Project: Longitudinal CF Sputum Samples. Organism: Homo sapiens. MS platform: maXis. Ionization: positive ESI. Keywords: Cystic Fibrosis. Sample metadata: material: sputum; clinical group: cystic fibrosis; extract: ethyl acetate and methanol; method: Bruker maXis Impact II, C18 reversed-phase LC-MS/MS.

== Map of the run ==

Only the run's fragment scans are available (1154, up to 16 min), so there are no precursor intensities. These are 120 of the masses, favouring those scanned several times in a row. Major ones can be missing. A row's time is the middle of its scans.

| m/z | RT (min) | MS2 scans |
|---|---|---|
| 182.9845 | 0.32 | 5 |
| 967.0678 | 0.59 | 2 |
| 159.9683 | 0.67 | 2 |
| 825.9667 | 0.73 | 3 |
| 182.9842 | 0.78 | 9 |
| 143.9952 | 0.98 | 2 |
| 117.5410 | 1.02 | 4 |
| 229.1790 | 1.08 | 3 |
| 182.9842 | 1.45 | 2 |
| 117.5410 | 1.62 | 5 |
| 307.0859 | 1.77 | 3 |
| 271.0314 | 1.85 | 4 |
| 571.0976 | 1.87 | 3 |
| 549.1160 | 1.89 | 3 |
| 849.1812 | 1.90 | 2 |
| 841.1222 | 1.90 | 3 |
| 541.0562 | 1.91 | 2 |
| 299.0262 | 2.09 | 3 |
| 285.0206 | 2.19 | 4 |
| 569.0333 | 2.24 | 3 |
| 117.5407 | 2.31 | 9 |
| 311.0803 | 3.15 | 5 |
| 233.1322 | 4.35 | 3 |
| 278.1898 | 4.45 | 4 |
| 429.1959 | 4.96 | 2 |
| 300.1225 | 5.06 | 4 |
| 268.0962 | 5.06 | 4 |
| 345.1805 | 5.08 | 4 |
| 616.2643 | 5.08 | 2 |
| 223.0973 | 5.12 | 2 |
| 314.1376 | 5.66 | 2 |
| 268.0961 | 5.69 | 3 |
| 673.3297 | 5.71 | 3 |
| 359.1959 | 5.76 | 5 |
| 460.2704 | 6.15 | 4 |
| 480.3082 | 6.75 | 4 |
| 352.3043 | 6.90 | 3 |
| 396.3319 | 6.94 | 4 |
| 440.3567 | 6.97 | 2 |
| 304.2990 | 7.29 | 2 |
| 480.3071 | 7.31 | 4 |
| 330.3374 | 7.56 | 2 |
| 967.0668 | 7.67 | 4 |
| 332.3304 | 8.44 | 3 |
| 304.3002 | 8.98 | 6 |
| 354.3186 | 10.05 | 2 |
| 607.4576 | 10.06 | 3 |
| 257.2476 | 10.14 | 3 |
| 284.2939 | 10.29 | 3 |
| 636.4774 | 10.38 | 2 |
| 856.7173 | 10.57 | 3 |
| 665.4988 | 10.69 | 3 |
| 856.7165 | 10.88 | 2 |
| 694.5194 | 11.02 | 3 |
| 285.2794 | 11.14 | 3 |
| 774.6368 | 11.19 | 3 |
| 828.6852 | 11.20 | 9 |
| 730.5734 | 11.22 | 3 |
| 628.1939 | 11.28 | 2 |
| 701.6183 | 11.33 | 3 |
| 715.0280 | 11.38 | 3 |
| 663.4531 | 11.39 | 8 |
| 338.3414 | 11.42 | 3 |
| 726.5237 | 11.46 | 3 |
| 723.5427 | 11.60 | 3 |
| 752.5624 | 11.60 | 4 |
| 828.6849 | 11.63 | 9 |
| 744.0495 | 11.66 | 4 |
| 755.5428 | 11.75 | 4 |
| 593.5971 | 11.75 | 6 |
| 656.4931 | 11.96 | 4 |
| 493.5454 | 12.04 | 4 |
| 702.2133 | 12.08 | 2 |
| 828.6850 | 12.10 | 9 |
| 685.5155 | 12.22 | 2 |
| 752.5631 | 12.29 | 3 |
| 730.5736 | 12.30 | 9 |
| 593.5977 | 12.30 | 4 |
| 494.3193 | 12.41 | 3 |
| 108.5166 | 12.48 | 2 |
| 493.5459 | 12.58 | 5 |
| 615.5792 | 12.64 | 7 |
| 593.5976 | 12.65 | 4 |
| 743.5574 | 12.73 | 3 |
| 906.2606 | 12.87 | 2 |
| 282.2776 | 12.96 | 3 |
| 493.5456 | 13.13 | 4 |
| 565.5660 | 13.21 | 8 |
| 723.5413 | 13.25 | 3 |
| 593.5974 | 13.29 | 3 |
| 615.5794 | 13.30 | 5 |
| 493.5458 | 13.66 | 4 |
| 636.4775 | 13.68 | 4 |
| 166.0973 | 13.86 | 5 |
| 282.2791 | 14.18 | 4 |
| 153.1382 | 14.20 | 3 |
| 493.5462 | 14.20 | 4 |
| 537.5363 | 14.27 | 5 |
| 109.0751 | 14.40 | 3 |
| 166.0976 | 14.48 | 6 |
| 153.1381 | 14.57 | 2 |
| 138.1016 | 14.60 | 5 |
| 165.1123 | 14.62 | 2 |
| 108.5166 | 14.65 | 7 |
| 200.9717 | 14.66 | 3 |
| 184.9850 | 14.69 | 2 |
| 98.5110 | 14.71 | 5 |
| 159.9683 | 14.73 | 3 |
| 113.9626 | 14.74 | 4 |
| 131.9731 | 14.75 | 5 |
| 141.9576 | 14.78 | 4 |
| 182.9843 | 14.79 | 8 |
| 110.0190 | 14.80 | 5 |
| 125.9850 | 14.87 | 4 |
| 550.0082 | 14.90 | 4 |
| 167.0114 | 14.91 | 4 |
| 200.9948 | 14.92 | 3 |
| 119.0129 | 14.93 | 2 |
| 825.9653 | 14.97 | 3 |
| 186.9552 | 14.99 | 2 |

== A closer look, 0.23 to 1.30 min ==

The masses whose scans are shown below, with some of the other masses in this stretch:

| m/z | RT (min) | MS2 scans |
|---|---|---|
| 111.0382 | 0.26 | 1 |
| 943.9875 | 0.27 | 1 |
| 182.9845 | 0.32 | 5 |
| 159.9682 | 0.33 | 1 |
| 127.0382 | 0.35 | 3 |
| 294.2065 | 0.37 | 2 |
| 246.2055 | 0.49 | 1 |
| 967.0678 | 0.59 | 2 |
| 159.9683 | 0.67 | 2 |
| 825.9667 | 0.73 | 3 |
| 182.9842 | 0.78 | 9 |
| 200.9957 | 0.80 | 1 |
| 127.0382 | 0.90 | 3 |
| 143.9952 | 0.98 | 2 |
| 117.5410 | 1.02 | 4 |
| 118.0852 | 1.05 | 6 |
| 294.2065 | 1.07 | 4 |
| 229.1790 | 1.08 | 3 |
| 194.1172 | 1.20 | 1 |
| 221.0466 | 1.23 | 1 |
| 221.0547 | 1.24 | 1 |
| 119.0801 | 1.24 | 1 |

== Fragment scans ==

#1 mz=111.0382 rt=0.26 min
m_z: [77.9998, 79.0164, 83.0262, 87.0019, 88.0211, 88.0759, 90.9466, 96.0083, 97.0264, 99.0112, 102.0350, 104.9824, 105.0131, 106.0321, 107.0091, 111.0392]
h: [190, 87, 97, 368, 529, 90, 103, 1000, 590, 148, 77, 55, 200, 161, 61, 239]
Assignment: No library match. Formula: undetermined.

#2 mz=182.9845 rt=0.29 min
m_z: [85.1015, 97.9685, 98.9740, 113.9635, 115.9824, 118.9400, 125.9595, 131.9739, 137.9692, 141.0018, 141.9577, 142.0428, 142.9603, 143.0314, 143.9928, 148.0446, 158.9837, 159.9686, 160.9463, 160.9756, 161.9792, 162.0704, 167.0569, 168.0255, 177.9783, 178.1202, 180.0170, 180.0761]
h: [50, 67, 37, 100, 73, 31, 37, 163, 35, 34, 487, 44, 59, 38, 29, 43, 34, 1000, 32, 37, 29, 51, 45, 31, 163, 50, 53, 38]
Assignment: Reads as inorganic or metal-containing ion.

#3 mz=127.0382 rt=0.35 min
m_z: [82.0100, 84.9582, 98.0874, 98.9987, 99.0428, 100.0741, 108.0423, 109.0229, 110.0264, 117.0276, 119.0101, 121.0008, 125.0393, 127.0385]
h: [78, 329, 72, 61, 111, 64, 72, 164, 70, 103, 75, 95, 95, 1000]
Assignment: Composition C6H7O3+; not identified further. This scan alone may not settle the call.

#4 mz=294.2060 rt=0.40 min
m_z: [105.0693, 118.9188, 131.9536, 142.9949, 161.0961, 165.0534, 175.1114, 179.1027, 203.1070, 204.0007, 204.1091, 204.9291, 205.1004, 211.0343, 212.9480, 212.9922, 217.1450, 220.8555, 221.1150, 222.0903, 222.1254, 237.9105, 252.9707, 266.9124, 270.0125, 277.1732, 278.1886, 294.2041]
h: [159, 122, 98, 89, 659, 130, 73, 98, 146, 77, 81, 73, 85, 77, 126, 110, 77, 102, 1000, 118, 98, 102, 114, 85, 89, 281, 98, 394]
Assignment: Peaks explained: 221.1150 C13H17O3+, 161.0961 C11H13O+, 105.0693 C8H9+. Composition C17H28NO3+; not identified further.

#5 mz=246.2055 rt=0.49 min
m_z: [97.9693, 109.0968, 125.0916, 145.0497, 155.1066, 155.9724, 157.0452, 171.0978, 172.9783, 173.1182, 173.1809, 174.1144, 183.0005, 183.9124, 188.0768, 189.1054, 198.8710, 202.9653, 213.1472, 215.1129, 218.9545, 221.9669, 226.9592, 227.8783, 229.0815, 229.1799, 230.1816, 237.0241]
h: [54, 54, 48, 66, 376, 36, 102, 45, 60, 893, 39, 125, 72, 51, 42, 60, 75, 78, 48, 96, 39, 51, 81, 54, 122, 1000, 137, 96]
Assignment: Composition C13H28NO3+; not identified further.

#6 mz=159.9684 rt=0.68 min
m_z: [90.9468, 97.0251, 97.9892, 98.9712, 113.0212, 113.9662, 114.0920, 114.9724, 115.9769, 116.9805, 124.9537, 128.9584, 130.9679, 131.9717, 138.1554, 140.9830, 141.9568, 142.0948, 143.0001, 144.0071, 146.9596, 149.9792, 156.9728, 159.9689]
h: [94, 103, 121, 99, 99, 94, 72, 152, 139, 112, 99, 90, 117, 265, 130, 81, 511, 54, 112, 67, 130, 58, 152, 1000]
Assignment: Reads as inorganic or metal-containing ion. This scan alone may not settle the call.

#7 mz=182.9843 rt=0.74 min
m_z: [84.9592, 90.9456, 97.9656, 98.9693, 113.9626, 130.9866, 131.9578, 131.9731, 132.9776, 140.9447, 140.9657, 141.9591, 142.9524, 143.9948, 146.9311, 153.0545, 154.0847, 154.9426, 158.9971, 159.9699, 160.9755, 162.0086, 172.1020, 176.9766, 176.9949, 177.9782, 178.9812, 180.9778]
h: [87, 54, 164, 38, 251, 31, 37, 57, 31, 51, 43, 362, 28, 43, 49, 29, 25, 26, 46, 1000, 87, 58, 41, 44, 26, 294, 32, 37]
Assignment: Reads as inorganic or metal-containing ion.

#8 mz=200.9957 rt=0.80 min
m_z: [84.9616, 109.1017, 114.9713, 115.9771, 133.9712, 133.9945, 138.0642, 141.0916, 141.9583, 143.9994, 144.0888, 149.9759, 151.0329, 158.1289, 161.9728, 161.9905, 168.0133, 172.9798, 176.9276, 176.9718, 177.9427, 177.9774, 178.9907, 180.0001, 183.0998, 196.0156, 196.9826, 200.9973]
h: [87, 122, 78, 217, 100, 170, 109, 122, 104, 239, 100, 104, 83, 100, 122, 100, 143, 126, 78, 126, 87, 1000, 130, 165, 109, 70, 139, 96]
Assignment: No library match. Formula: undetermined.

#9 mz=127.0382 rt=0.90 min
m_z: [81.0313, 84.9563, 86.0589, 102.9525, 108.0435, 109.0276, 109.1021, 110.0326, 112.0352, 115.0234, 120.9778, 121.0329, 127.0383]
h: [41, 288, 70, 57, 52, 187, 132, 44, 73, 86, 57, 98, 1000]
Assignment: Ion formula probably C6H7O3+. This scan alone may not settle the call.

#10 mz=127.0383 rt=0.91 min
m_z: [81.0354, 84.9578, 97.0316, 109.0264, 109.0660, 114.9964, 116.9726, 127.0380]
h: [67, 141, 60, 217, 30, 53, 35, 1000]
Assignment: Ion formula probably C6H7O3+. This scan alone may not settle the call.

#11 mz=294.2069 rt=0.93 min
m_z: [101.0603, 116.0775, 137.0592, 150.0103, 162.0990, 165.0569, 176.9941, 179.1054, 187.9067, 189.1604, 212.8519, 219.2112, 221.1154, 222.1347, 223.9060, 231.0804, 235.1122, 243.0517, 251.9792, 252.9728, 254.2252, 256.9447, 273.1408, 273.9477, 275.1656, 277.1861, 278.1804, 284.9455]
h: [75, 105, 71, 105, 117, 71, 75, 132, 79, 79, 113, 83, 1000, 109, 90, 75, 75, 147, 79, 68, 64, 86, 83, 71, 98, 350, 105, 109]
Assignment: Ion formula probably C17H28NO3+.

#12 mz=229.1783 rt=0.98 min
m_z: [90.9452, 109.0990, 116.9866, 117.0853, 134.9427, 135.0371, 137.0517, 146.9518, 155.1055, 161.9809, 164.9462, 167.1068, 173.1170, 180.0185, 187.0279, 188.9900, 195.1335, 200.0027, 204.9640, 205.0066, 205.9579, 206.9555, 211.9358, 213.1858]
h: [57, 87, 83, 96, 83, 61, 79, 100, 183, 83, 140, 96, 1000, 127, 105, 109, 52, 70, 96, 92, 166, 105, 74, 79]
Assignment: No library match. Candidate ion formulas, none certain: C13H25O3+ 0.12. Losses from the precursor: C4H8 to 173.1170.

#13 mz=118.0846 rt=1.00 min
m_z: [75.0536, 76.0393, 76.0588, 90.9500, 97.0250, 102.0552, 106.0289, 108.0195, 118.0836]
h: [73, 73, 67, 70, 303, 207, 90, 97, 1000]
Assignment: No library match. Formula: undetermined. Low-mass fragments fit 102.0552 C4H8NO2+, 76.0393 C2H6NO2+, 75.0536 C2H7N2O+.

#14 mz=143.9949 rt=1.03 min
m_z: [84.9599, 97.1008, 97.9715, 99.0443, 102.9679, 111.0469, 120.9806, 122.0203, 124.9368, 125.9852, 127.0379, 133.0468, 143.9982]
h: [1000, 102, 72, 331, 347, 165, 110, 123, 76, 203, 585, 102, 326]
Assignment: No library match. Formula: undetermined. Losses from the precursor: H2O to 125.9852.

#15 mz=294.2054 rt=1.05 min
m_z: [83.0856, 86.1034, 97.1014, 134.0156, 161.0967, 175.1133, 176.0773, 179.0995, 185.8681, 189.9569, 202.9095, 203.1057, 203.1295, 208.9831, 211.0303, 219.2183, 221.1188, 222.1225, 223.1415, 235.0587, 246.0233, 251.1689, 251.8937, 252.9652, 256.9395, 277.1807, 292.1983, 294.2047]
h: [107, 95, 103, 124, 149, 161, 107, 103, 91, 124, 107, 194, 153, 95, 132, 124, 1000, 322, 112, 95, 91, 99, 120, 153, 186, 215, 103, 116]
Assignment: C17H28NO3+; most likely C17H27NO3 as [M+H]+. No structure assigned.

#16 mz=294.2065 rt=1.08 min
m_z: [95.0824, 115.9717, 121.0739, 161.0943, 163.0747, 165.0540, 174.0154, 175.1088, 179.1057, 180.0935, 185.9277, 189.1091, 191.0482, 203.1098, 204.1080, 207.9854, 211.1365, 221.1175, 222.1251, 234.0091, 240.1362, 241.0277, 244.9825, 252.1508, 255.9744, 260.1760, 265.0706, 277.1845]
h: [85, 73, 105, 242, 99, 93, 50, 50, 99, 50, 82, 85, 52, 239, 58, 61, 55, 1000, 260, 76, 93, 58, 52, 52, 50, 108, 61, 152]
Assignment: C17H28NO3+; most likely C17H27NO3 as [M+H]+. No structure assigned.

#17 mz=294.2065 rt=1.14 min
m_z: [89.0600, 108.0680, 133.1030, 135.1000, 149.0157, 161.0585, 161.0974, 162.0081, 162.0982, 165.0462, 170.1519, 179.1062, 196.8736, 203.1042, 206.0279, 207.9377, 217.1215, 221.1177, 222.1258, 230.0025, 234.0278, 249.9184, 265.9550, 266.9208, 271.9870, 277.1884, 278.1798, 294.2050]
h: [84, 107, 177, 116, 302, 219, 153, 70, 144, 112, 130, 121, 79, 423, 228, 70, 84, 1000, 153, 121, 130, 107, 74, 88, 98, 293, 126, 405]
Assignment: Peaks explained: 221.1177 C13H17O3+, 179.1062 C11H15O2+, 170.1519 C10H20NO+, 161.0585 C10H9O2+. C17H28NO3+; most likely C17H27NO3 as [M+H]+. No structure assigned.

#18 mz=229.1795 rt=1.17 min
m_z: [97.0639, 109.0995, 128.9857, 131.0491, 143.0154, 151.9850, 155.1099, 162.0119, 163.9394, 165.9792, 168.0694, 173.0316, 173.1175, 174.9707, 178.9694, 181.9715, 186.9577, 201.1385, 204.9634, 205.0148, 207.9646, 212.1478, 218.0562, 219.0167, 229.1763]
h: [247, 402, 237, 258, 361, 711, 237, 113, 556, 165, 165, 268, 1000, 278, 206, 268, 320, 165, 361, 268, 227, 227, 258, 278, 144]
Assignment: Ion formula probably C13H25O3+.

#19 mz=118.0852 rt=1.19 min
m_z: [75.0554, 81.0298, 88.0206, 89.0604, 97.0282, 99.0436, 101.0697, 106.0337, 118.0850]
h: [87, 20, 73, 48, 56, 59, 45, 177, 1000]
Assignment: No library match. Formula: undetermined. Low-mass fragments fit 89.0604 C4H9O2+, 75.0554 C2H7N2O+. Often a marker: 89.0604 (polyethylene glycol unit); isomers are possible.

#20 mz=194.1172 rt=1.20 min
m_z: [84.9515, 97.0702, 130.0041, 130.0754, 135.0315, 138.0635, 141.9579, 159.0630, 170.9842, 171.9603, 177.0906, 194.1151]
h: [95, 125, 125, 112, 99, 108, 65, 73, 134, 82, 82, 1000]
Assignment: Ion formula probably C11H16NO2+.

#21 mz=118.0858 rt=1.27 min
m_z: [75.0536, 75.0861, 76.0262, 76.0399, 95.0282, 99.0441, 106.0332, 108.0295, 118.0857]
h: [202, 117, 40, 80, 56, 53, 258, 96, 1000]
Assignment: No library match. Formula: undetermined. Losses from the precursor: C3H6 to 76.0399. Low-mass fragments fit 76.0399 C2H6NO2+.

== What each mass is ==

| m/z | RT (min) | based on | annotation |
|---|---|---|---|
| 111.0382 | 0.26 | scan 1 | no label |
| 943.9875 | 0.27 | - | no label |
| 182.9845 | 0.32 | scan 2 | probably an inorganic or metal-containing ion |
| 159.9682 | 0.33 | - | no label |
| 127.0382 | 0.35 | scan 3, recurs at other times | probably C6H7O3+ (perhaps background, or a peak's tail) |
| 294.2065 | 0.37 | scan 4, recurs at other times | C17H28NO3+ (perhaps background, or a peak's tail) |
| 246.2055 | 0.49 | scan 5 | C13H28NO3+ |
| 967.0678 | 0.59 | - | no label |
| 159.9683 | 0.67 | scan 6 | probably an inorganic or metal-containing ion |
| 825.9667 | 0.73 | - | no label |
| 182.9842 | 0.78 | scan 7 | probably an inorganic or metal-containing ion |
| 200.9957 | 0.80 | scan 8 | no label |
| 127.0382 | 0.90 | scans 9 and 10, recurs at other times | tentatively C6H7O3+ (perhaps background, or a peak's tail) |
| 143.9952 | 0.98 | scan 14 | no label |
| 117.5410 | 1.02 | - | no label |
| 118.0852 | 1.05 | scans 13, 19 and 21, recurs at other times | no label (perhaps background, or a peak's tail) |
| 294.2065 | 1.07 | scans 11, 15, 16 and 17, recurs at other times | probably C17H27NO3 [M+H]+ (perhaps background, or a peak's tail) |
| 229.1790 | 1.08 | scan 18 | tentatively C13H25O3+ |
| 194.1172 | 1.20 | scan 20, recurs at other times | tentatively C11H16NO2+ (perhaps background, or a peak's tail) |
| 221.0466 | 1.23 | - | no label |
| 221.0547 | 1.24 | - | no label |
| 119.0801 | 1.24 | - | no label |